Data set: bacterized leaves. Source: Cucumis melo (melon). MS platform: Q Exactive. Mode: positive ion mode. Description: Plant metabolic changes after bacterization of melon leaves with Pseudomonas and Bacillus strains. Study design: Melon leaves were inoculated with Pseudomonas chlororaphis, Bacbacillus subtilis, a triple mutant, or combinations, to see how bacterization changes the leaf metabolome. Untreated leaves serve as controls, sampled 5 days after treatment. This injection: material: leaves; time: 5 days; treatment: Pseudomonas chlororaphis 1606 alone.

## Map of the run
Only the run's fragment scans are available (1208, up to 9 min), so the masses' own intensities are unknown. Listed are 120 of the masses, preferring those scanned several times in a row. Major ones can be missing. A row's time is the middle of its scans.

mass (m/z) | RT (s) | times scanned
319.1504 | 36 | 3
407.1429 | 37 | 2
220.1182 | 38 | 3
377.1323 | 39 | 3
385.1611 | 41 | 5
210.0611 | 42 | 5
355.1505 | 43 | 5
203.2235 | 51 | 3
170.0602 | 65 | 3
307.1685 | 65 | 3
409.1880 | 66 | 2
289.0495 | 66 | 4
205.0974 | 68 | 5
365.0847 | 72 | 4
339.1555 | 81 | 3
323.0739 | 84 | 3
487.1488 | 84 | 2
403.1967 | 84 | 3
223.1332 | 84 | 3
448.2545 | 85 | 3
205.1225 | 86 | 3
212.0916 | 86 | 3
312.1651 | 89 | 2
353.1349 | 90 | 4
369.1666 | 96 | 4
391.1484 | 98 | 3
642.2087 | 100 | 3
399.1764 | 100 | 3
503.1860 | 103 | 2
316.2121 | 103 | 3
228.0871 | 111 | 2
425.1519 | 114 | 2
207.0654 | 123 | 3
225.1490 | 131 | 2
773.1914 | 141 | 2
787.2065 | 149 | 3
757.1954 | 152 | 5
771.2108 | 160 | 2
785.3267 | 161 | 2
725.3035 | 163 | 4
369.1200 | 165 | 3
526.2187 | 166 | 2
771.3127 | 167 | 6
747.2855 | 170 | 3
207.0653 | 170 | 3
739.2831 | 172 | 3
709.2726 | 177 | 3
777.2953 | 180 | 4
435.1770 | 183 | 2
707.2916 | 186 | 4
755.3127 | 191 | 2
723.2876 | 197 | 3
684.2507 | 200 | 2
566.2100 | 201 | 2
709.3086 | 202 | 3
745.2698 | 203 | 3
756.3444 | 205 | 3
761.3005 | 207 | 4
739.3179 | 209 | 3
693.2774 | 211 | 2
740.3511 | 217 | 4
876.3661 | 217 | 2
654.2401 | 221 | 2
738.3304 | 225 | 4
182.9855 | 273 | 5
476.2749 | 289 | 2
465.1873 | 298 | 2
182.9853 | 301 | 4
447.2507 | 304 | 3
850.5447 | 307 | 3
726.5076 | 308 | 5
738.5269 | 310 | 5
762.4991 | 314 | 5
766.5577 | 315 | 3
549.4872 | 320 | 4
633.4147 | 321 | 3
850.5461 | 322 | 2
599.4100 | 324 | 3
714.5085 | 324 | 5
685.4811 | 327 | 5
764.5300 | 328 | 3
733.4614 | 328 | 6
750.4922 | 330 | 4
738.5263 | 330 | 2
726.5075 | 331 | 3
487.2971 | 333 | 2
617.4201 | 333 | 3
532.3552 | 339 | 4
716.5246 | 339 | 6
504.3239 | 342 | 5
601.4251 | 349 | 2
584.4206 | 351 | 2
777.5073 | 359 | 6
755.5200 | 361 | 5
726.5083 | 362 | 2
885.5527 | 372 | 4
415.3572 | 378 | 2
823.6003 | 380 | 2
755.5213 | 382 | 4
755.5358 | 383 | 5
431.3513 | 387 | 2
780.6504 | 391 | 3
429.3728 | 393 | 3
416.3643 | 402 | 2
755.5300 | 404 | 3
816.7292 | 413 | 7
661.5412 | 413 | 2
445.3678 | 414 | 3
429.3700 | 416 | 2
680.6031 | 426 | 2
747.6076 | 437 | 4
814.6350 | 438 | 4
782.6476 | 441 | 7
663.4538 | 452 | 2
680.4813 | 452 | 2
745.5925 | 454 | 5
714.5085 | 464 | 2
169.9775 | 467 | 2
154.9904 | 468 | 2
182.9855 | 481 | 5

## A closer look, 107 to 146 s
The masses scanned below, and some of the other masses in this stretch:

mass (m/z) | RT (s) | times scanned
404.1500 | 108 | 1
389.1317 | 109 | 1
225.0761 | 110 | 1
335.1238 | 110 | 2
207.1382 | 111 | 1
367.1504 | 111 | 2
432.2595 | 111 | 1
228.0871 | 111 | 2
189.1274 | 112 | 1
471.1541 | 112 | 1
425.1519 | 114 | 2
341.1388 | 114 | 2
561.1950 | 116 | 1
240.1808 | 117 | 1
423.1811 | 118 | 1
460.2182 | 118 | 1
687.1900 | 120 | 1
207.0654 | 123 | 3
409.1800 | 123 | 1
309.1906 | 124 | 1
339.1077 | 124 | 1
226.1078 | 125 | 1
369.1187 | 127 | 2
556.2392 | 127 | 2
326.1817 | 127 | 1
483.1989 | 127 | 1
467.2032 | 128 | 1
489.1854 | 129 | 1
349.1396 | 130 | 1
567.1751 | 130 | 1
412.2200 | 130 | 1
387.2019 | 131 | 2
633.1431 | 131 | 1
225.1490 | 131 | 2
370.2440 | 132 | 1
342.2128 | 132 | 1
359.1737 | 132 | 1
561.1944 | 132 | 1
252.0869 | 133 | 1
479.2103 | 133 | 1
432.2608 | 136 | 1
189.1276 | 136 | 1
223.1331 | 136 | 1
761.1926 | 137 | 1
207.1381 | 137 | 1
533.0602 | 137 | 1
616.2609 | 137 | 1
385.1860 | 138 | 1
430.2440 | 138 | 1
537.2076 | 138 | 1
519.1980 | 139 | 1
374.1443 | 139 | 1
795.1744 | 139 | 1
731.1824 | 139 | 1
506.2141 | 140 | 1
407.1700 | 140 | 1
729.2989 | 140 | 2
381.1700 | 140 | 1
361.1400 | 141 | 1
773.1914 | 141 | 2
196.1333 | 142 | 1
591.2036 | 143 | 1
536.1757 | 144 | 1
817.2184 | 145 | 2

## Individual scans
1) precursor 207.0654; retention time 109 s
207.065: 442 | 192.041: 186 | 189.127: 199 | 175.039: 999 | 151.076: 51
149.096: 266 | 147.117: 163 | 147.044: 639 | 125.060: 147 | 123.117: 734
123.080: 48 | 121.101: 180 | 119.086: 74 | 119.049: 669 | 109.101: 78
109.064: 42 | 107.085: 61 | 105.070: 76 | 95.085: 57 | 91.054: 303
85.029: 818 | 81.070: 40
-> Likely Sinapic acid, COc1cc(C=CC(=O)O)cc(OC)c1O or a close isomer (C11H12O5, [M+H-H2O]+).
Possible structures for C11H12O5 [M+H-H2O]+ (probability):
Sinapic acid, COc1cc(C=CC(=O)O)cc(OC)c1O 43%
3-hydroxy-1-(4-hydroxy-3,5-dimethoxyphenyl)prop-2-en-1-one, COc1cc(C(=O)C=CO)cc(OC)c1O 4%
not listed 53%
Peak formulas, by exact mass:
85.029 C4H5O2+
91.054 C7H7+
105.070 C8H9+
107.085 C8H11+ (C3O4 lost)
109.064 C7H9O+ (C4H2O3 lost)
119.049 C8H7O+ (C3H4O3 lost)
119.086 C9H11+ (C2O4 lost)
123.080 C8H11O+ (C3O3 lost)
125.060 C7H9O2+ (C4H2O2 lost)
147.044 C9H7O2+ (C2H4O2 lost)
151.076 C9H11O2+ (C2O2 lost)
175.039 C10H7O3+ (CH4O lost)
192.041 C10H8O4+•
207.065 precursor

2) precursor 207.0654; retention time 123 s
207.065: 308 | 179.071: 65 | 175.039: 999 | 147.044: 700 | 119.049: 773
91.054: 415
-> The ion is C11H11O4+. Class: Cinnamic acids and derivatives.
Peak formulas, by exact mass:
91.054 C7H7+
119.049 C8H7O+ (C3H4O3 lost)
147.044 C9H7O2+ (C2H4O2 lost)
175.039 C10H7O3+ (CH4O lost)
207.065 precursor

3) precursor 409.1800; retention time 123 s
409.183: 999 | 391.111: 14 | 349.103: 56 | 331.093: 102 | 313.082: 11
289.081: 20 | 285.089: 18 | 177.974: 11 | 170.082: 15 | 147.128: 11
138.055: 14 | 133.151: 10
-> Low-mass fragments fit 170.082 C8H12NO3+, 138.055 C7H8NO2+.

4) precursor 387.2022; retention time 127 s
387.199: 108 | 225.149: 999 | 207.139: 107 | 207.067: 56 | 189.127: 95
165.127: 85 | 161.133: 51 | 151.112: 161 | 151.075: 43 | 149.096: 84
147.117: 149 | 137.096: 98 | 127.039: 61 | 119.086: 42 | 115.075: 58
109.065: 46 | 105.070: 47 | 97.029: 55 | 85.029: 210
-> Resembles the [M+H]+ spectrum of Megastigm-5-en-4-one 9-glucoside (CC1=C(CCC(C)OC2OC(CO)C(O)C(O)C2O)C(C)(C)CCC1=O, m/z 373.2221); the precursor differs by +O -H2. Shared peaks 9, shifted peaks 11. Formula C19H30O8, [M+H]+. The scaffold is a hypothesis.
Peak formulas, by exact mass:
85.029 C4H5O2+
97.029 C5H5O2+
105.070 C8H9+
109.065 C7H9O+
119.086 C9H11+
127.039 C6H7O3+
137.096 C9H13O+
147.117 C11H15+
149.096 C10H13O+
151.075 C9H11O2+
165.127 C11H17O+
189.127 C13H17O+
207.139 C13H19O2+
225.149 C13H21O3+
387.199 precursor

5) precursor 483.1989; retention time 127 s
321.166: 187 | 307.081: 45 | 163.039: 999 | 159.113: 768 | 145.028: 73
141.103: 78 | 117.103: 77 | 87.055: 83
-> Low-mass fragments fit 159.113 C7H15N2O2+, 141.103 C7H13N2O+, 117.103 C5H13N2O+, 87.055 C3H7N2O+. Formula candidates: C22H31N2O10+, score 0.10.

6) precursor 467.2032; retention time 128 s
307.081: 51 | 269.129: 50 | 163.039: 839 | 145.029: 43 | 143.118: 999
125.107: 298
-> Best ion formula, uncertain: C22H31N2O9+.
Peak formulas, by exact mass:
125.107 C7H13N2+
143.118 C7H15N2O+
145.029 C9H5O2+
163.039 C9H7O3+
269.129 C16H17N2O2+
307.081 C15H15O7+

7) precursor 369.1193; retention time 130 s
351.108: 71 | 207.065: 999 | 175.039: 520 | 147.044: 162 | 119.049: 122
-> The ion is C17H21O9+. Class: Cinnamic acids and derivatives.
Peak formulas, by exact mass:
119.049 C8H7O+
147.044 C9H7O2+
175.039 C10H7O3+
207.065 C11H11O4+
351.108 C17H19O8+ (H2O lost)

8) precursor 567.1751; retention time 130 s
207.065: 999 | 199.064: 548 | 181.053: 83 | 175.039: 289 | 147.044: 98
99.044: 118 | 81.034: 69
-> Best ion formula, uncertain: C23H35O14S+. Another ion of the same compound would help confirm this.
Peak formulas, by exact mass:
81.034 C5H5O+
99.044 C5H7O2+
147.044 C9H7O2+
175.039 C10H7O3+
181.053 C6H13O4S+
199.064 C6H15O5S+
207.065 C11H11O4+

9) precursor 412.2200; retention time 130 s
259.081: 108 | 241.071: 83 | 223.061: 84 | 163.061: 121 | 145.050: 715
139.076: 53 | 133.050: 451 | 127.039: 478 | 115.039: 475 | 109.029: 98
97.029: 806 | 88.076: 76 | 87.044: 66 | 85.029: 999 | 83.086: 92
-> Likely 3-Hexenylvicianoside, CCC=CCCOC1OC(COC2OCC(O)C(O)C2O)C(O)C(O)C1O or a close isomer (C17H30O10, [M+NH4]+). Class: Fatty Acyls.
Possible structures for C17H30O10 [M+NH4]+ (probability):
3-Hexenylvicianoside, CCC=CCCOC1OC(COC2OCC(O)C(O)C2O)C(O)C(O)C1O 40%
CCC=CCCOC1OC(COC2OC(CO)C(O)C2O)C(O)C(O)C1O 9%
CCC=CCCOC1OC(COC2OCC(O)(CO)C2O)C(O)C(O)C1O 4%
not listed 47%
Peak formulas, by exact mass:
83.086 C6H11+
85.029 C4H5O2+
87.044 C4H7O2+
97.029 C5H5O2+
109.029 C6H5O2+
115.039 C5H7O3+
127.039 C6H7O3+
133.050 C5H9O4+
139.076 C8H11O2+
145.050 C6H9O4+
163.061 C6H11O5+
223.061 C11H11O5+

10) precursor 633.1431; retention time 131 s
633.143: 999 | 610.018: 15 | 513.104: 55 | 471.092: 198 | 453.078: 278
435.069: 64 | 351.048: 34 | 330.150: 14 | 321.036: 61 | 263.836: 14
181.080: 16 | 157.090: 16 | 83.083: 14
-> [M+Na]+ of C27H30O16; a weak lead is Lutonarin, O=c1cc(-c2ccc(O)c(O)c2)oc2cc(OC3OC(CO)C(O)C(O)C3O)c(C3OC(CO)C(O)C(O)C3O)c(O)c12 or something close to it. Class: Flavonoids.
Possible structures for C27H30O16 [M+Na]+ (probability):
Lutonarin, O=c1cc(-c2ccc(O)c(O)c2)oc2cc(OC3OC(CO)C(O)C(O)C3O)c(C3OC(CO)C(O)C(O)C3O)c(O)c12 20%
Meloside L, O=c1cc(-c2ccc(O)c(O)c2)oc2cc(O)c(C3OC(CO)C(O)C(O)C3OC3OC(CO)C(O)C(O)C3O)c(O)c12 6%
2''-O-Galactopyranosylorientin, O=c1cc(-c2ccc(O)c(O)c2)oc2c(C3OC(CO)C(O)C(O)C3OC3OC(CO)C(O)C(O)C3O)c(O)cc(O)c12 4%
not listed 70%
Peak formulas, by exact mass:
321.036 C16H10NaO6+
351.048 C17H12NaO7+
435.069 C21H16NaO9+
453.078 C21H18NaO10+
513.104 C25H21O12+
633.143 precursor

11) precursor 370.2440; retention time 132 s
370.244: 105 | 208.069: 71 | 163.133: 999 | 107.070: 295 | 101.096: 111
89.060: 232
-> Formula candidates: C16H36NO8+, score 0.72. The first would be C16H32O8 as [M+NH4]+. If C16H36NO8+: fragment formulas: 163.133 C8H19O3+, 107.070 C4H11O3+, 101.096 C6H13O+, 89.060 C4H9O2+.

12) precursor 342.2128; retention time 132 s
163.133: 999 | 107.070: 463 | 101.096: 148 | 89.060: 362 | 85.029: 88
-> Likely CCCCOCCOCCOC1OC(CO)C(O)C(O)C1O or a close isomer (C14H28O8, [M+NH4]+). Class: Organooxygen compounds.
Peak formulas, by exact mass:
85.029 C4H5O2+
89.060 C4H9O2+
101.096 C6H13O+
107.070 C4H11O3+
163.133 C8H19O3+

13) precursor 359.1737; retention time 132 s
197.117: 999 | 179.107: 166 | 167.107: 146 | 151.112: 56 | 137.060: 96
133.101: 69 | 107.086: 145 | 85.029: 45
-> Low-mass fragments fit 151.112 C10H15O+, 133.101 C10H13+, 107.086 C8H11+.

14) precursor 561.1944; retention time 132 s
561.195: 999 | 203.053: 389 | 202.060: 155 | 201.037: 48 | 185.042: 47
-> [M+Na]+ of C26H34O12; a weak lead is COc1cc(C(OC2OC(CO)C(O)C(O)C2O)C(CO)Oc2ccc(C=CCO)cc2OC)ccc1O or something close to it.
Possible structures for C26H34O12 [M+Na]+ (probability):
COc1cc(C(OC2OC(CO)C(O)C(O)C2O)C(CO)Oc2ccc(C=CCO)cc2OC)ccc1O 23%
COc1ccc(C(OC2OC(CO)C(O)C(O)C2O)C(CO)Oc2ccc(C=CCO)cc2OC)cc1O 10%
Citrusin A, COc1cc(C=CCO)ccc1OC(CO)C(O)c1ccc(OC2OC(CO)C(O)C(O)C2O)c(OC)c1 6%
COc1cc(C(O)C(COC2OC(CO)C(O)C(O)C2O)Oc2ccc(C=CCO)cc2OC)ccc1O 5%
not listed 56%
Peak formulas, by exact mass:
185.042 C6H10NaO5+
201.037 C6H10NaO6+
202.060 C10H11NaO3+•
203.053 C6H12NaO6+
561.195 precursor

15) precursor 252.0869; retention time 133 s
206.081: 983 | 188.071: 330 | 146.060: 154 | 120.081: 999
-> Likely n-carboxyacetyl-d-phenylalanine, O=C(O)CC(=O)NC(Cc1ccccc1)C(=O)O (C12H13NO5, [M+H]+). Class: Carboxylic acids and derivatives.
Possible structures for C12H13NO5 [M+H]+ (probability):
n-carboxyacetyl-d-phenylalanine, O=C(O)CC(=O)NC(Cc1ccccc1)C(=O)O 75%
not listed 25%
Peak formulas, by exact mass:
120.081 C8H10N+ phenylalanine immonium
146.060 C9H8NO+
188.071 C11H10NO2+ (CH2O2 + H2O lost)
206.081 C11H12NO3+ (CH2O2 lost)

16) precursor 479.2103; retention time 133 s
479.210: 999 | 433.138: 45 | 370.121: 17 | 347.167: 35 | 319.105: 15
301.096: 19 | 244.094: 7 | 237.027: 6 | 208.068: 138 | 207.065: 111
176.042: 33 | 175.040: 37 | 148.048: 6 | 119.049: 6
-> The ion is C19H36NaO12+. Another ion of the same compound would help confirm this.

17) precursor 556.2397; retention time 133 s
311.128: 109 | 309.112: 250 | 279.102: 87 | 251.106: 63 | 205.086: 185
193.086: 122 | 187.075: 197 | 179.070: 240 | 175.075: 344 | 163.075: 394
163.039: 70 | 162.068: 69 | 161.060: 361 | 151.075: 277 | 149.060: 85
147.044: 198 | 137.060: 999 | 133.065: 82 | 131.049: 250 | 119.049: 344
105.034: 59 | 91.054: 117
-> [M+NH4]+ of C26H34O12; a weak lead is COc1cc(C(OC2OC(CO)C(O)C(O)C2O)C(CO)Oc2ccc(C=CCO)cc2OC)ccc1O or something close to it.
Peak formulas, by exact mass:
91.054 C7H7+
105.034 C7H5O+
119.049 C8H7O+
131.049 C9H7O+
133.065 C9H9O+
137.060 C8H9O2+
147.044 C9H7O2+
149.060 C9H9O2+
151.075 C9H11O2+
161.060 C10H9O2+
163.039 C9H7O3+
163.075 C10H11O2+
175.075 C11H11O2+
179.070 C10H11O3+
187.075 C12H11O2+
193.086 C11H13O3+
205.086 C12H13O3+
251.106 C17H15O2+
279.102 C18H15O3+

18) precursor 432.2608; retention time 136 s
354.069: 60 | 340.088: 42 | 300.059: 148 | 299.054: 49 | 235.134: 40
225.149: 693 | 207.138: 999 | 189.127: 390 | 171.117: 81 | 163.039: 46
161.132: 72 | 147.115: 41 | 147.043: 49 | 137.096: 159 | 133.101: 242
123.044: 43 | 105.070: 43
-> Low-mass fragments fit 171.117 C13H15+, 161.132 C12H17+, 137.096 C9H13O+, 133.101 C10H13+. Formula candidates: C21H38NO8+, score 0.15.

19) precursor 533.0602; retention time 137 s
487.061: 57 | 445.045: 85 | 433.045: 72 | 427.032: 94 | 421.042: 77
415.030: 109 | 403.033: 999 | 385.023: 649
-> Formula candidates: C20H21O15S+, score 0.15.

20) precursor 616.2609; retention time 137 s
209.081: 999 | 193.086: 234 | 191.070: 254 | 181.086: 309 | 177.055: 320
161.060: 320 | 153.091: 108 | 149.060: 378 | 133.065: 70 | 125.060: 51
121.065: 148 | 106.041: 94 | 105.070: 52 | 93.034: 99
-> [M+NH4]+ of C28H38O14; a weak lead is COc1cc(C=CCO)cc(OC)c1OC(CO)C(O)c1cc(OC)c(OC2OC(CO)C(O)C(O)C2O)c(OC)c1 or something close to it. Class: Lignan glycosides.
Possible structures for C28H38O14 [M+NH4]+ (probability):
COc1cc(C=CCO)cc(OC)c1OC(CO)C(O)c1cc(OC)c(OC2OC(CO)C(O)C(O)C2O)c(OC)c1 11%
COc1cc(C(O)C(COC2OC(CO)C(O)C(O)C2O)Oc2c(OC)cc(C=CCO)cc2OC)cc(OC)c1O 9%
COc1cc(C(O)C(CO)Oc2c(OC)cc(C=CCOC3OC(CO)C(O)C(O)C3O)cc2OC)cc(OC)c1O 4%
COc1cc(C(O)C(COC2C(O)OC(CO)C(O)C2O)Oc2c(OC)cc(C=CCO)cc2OC)cc(OC)c1O 3%
not listed 73%
Peak formulas, by exact mass:
93.034 C6H5O+
105.070 C8H9+
121.065 C8H9O+
125.060 C7H9O2+
133.065 C9H9O+
149.060 C9H9O2+
153.091 C9H13O2+
161.060 C10H9O2+
177.055 C10H9O3+
181.086 C10H13O3+
191.070 C11H11O3+
193.086 C11H13O3+
209.081 C11H13O4+

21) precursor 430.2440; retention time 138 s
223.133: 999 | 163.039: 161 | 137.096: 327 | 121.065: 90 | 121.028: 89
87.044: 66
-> Best ion formula, uncertain: C21H36NO8+.
Peak formulas, by exact mass:
87.044 C4H7O2+
121.028 C7H5O2+
121.065 C8H9O+
137.096 C9H13O+
163.039 C9H7O3+
223.133 C13H19O3+

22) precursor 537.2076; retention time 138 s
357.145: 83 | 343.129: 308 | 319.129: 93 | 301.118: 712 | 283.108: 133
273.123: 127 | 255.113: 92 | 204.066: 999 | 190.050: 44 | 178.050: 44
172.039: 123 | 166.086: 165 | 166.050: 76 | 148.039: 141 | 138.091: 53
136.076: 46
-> C25H33N2O11+; most likely C25H32N2O11 as [M+H]+. No structure assigned.
Peak formulas, by exact mass:
136.076 C8H10NO+
138.091 C8H12NO+
148.039 C8H6NO2+
166.050 C8H8NO3+
166.086 C9H12NO2+
172.039 C10H6NO2+
178.050 C9H8NO3+
190.050 C10H8NO3+
204.066 C11H10NO3+
255.113 C15H15N2O2+
273.123 C15H17N2O3+
283.108 C16H15N2O3+
301.118 C16H17N2O4+
319.129 C16H19N2O5+
343.129 C18H19N2O5+
357.145 C19H21N2O5+

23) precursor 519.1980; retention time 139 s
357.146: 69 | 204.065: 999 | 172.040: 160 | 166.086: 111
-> Best ion formula, uncertain: C25H31N2O10+. Another ion of the same compound would help confirm this.
Peak formulas, by exact mass:
166.086 C9H12NO2+
172.040 C10H6NO2+
204.065 C11H10NO3+
357.146 C19H21N2O5+

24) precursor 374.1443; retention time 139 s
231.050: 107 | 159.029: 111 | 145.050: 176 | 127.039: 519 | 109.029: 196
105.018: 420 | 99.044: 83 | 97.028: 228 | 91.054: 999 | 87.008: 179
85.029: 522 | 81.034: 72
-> [M+NH4]+ of C16H20O9; a weak lead is O=C(O)CC(=O)OCC1OC(OCc2ccccc2)C(O)C(O)C1O or something close to it. Class: Organooxygen compounds.
Peak formulas, by exact mass:
81.034 C5H5O+
85.029 C4H5O2+
87.008 C3H3O3+
91.054 C7H7+
97.028 C5H5O2+
99.044 C5H7O2+
105.018 C3H5O4+
109.029 C6H5O2+
127.039 C6H7O3+
145.050 C6H9O4+
159.029 C6H7O5+
231.050 C9H11O7+

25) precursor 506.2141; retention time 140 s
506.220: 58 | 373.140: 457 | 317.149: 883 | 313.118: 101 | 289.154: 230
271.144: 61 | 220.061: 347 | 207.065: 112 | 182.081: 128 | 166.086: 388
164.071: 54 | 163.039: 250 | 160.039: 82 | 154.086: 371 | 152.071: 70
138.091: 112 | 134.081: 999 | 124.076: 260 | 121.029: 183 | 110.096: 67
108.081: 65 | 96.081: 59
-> Low-mass fragments fit 154.086 C8H12NO2+, 152.071 C8H10NO2+, 138.091 C8H12NO+, 134.081 C5H12NO3+, 124.076 C7H10NO+, 110.096 C7H12N+, 108.081 C7H10N+, 96.081 C6H10N+. Formula candidates: C24H32N3O9+, score 0.26.

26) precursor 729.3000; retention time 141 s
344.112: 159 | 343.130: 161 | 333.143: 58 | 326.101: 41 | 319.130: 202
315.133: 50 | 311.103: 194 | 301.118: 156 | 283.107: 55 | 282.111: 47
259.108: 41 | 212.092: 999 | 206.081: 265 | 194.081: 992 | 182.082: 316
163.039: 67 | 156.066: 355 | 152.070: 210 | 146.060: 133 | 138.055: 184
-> Low-mass fragments fit 156.066 C7H10NO3+, 152.070 C8H10NO2+, 138.055 C7H8NO2+.

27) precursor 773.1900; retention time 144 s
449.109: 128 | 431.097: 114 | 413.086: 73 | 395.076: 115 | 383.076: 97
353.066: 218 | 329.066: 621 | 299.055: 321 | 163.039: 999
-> C36H37O19+; most likely C36H36O19 as [M+H]+. No structure assigned. Class: Flavonoids.
Possible structures for C36H36O19 [M+H]+ (probability):
O=C(C=Cc1ccc(O)c(O)c1)OCC1OC(OC2C(c3c(O)cc4oc(-c5ccc(O)c(O)c5)cc(=O)c4c3O)OC(CO)C(O)C2O)C(O)C(O)C1O (in silico) 14%
O=C(C=Cc1ccc(O)c(O)c1)OCC1OC(Oc2cc3oc(-c4ccc(O)c(O)c4)cc(=O)c3c(O)c2C2OC(CO)C(O)C(O)C2O)C(O)C(O)C1O (in silico) 6%
not listed 80%
Peak formulas, by exact mass:
163.039 C9H7O3+
299.055 C16H11O6+
329.066 C17H13O7+
353.066 C19H13O7+
383.076 C20H15O8+
395.076 C21H15O8+
413.086 C21H17O9+
431.097 C21H19O10+
449.109 C21H21O11+

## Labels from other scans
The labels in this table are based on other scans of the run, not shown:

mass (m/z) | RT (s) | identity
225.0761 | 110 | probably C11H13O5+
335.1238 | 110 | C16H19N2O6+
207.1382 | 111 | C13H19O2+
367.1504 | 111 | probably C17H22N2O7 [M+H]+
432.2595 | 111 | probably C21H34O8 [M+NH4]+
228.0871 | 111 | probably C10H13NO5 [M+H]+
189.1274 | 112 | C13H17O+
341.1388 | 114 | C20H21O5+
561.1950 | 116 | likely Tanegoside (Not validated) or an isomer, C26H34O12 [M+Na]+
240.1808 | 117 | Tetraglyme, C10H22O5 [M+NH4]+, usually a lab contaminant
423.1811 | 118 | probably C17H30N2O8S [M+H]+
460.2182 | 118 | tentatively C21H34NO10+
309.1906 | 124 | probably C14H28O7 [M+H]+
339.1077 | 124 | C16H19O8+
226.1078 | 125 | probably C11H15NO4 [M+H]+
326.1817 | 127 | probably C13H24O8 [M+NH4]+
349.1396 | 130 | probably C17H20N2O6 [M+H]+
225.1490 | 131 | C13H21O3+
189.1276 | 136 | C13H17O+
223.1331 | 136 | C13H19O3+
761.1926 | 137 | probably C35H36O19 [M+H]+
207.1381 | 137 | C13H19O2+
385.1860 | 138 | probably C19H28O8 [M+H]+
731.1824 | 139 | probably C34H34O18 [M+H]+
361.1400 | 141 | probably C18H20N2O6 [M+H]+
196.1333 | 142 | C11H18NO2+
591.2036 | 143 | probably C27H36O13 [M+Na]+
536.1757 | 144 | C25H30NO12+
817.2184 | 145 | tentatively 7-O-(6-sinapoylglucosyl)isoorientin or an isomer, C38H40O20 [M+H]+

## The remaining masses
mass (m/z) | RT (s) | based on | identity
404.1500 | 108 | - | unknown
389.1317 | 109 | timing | probably [M+Na]+ of the molecule that gives 367.1504 (C17H22N2O7)
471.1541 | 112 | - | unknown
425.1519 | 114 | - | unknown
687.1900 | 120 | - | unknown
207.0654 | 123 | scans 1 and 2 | likely Sinapic acid or an isomer, C11H12O5 [M+H-H2O]+
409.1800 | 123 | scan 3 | unknown
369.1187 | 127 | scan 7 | C17H21O9+
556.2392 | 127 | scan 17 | tentatively COc1cc(C(OC2OC(CO)C(O)C(O)C2O)C(CO)Oc2ccc(C=CCO)cc2OC)ccc1O or an isomer, C26H34O12 [M+NH4]+
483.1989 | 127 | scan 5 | unknown
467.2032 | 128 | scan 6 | tentatively C22H31N2O9+
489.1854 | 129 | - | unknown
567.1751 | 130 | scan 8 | tentatively C23H35O14S+
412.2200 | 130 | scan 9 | likely 3-Hexenylvicianoside or an isomer, C17H30O10 [M+NH4]+
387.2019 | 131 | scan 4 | probably C19H30O8 [M+H]+
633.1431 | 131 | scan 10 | tentatively Lutonarin or an isomer, C27H30O16 [M+Na]+
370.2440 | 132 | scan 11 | unknown
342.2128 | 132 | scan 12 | likely CCCCOCCOCCOC1OC(CO)C(O)C(O)C1O or an isomer, C14H28O8 [M+NH4]+, usually a lab contaminant
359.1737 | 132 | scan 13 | unknown
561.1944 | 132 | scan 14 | tentatively COc1cc(C(OC2OC(CO)C(O)C(O)C2O)C(CO)Oc2ccc(C=CCO)cc2OC)ccc1O or an isomer, C26H34O12 [M+Na]+
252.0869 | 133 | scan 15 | likely n-carboxyacetyl-d-phenylalanine, C12H13NO5 [M+H]+
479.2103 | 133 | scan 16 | probably C19H36NaO12+
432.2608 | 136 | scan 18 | unknown
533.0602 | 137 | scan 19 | unknown
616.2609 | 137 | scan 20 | tentatively COc1cc(C=CCO)cc(OC)c1OC(CO)C(O)c1cc(OC)c(OC2OC(CO)C(O)C(O)C2O)c(OC)c1 or an isomer, C28H38O14 [M+NH4]+
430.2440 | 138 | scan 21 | tentatively C21H36NO8+
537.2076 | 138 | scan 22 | probably C25H32N2O11 [M+H]+
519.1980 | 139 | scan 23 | tentatively C25H31N2O10+
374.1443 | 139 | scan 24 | tentatively O=C(O)CC(=O)OCC1OC(OCc2ccccc2)C(O)C(O)C1O or an isomer, C16H20O9 [M+NH4]+
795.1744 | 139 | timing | probably [M+Na]+ of the molecule that gives 773.1914 (C36H36O19)
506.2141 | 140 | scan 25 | unknown
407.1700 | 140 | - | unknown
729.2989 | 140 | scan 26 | unknown
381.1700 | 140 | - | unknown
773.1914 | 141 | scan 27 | probably C36H36O19 [M+H]+

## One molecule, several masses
- At 111 s, 2 masses probably come from one molecule, C17H22N2O7: 367.1504 [M+H]+ and 389.1317 [M+Na]+.
- At 141 s, 2 masses probably come from one molecule, C36H36O19: 773.1914 [M+H]+ and 795.1744 [M+Na]+.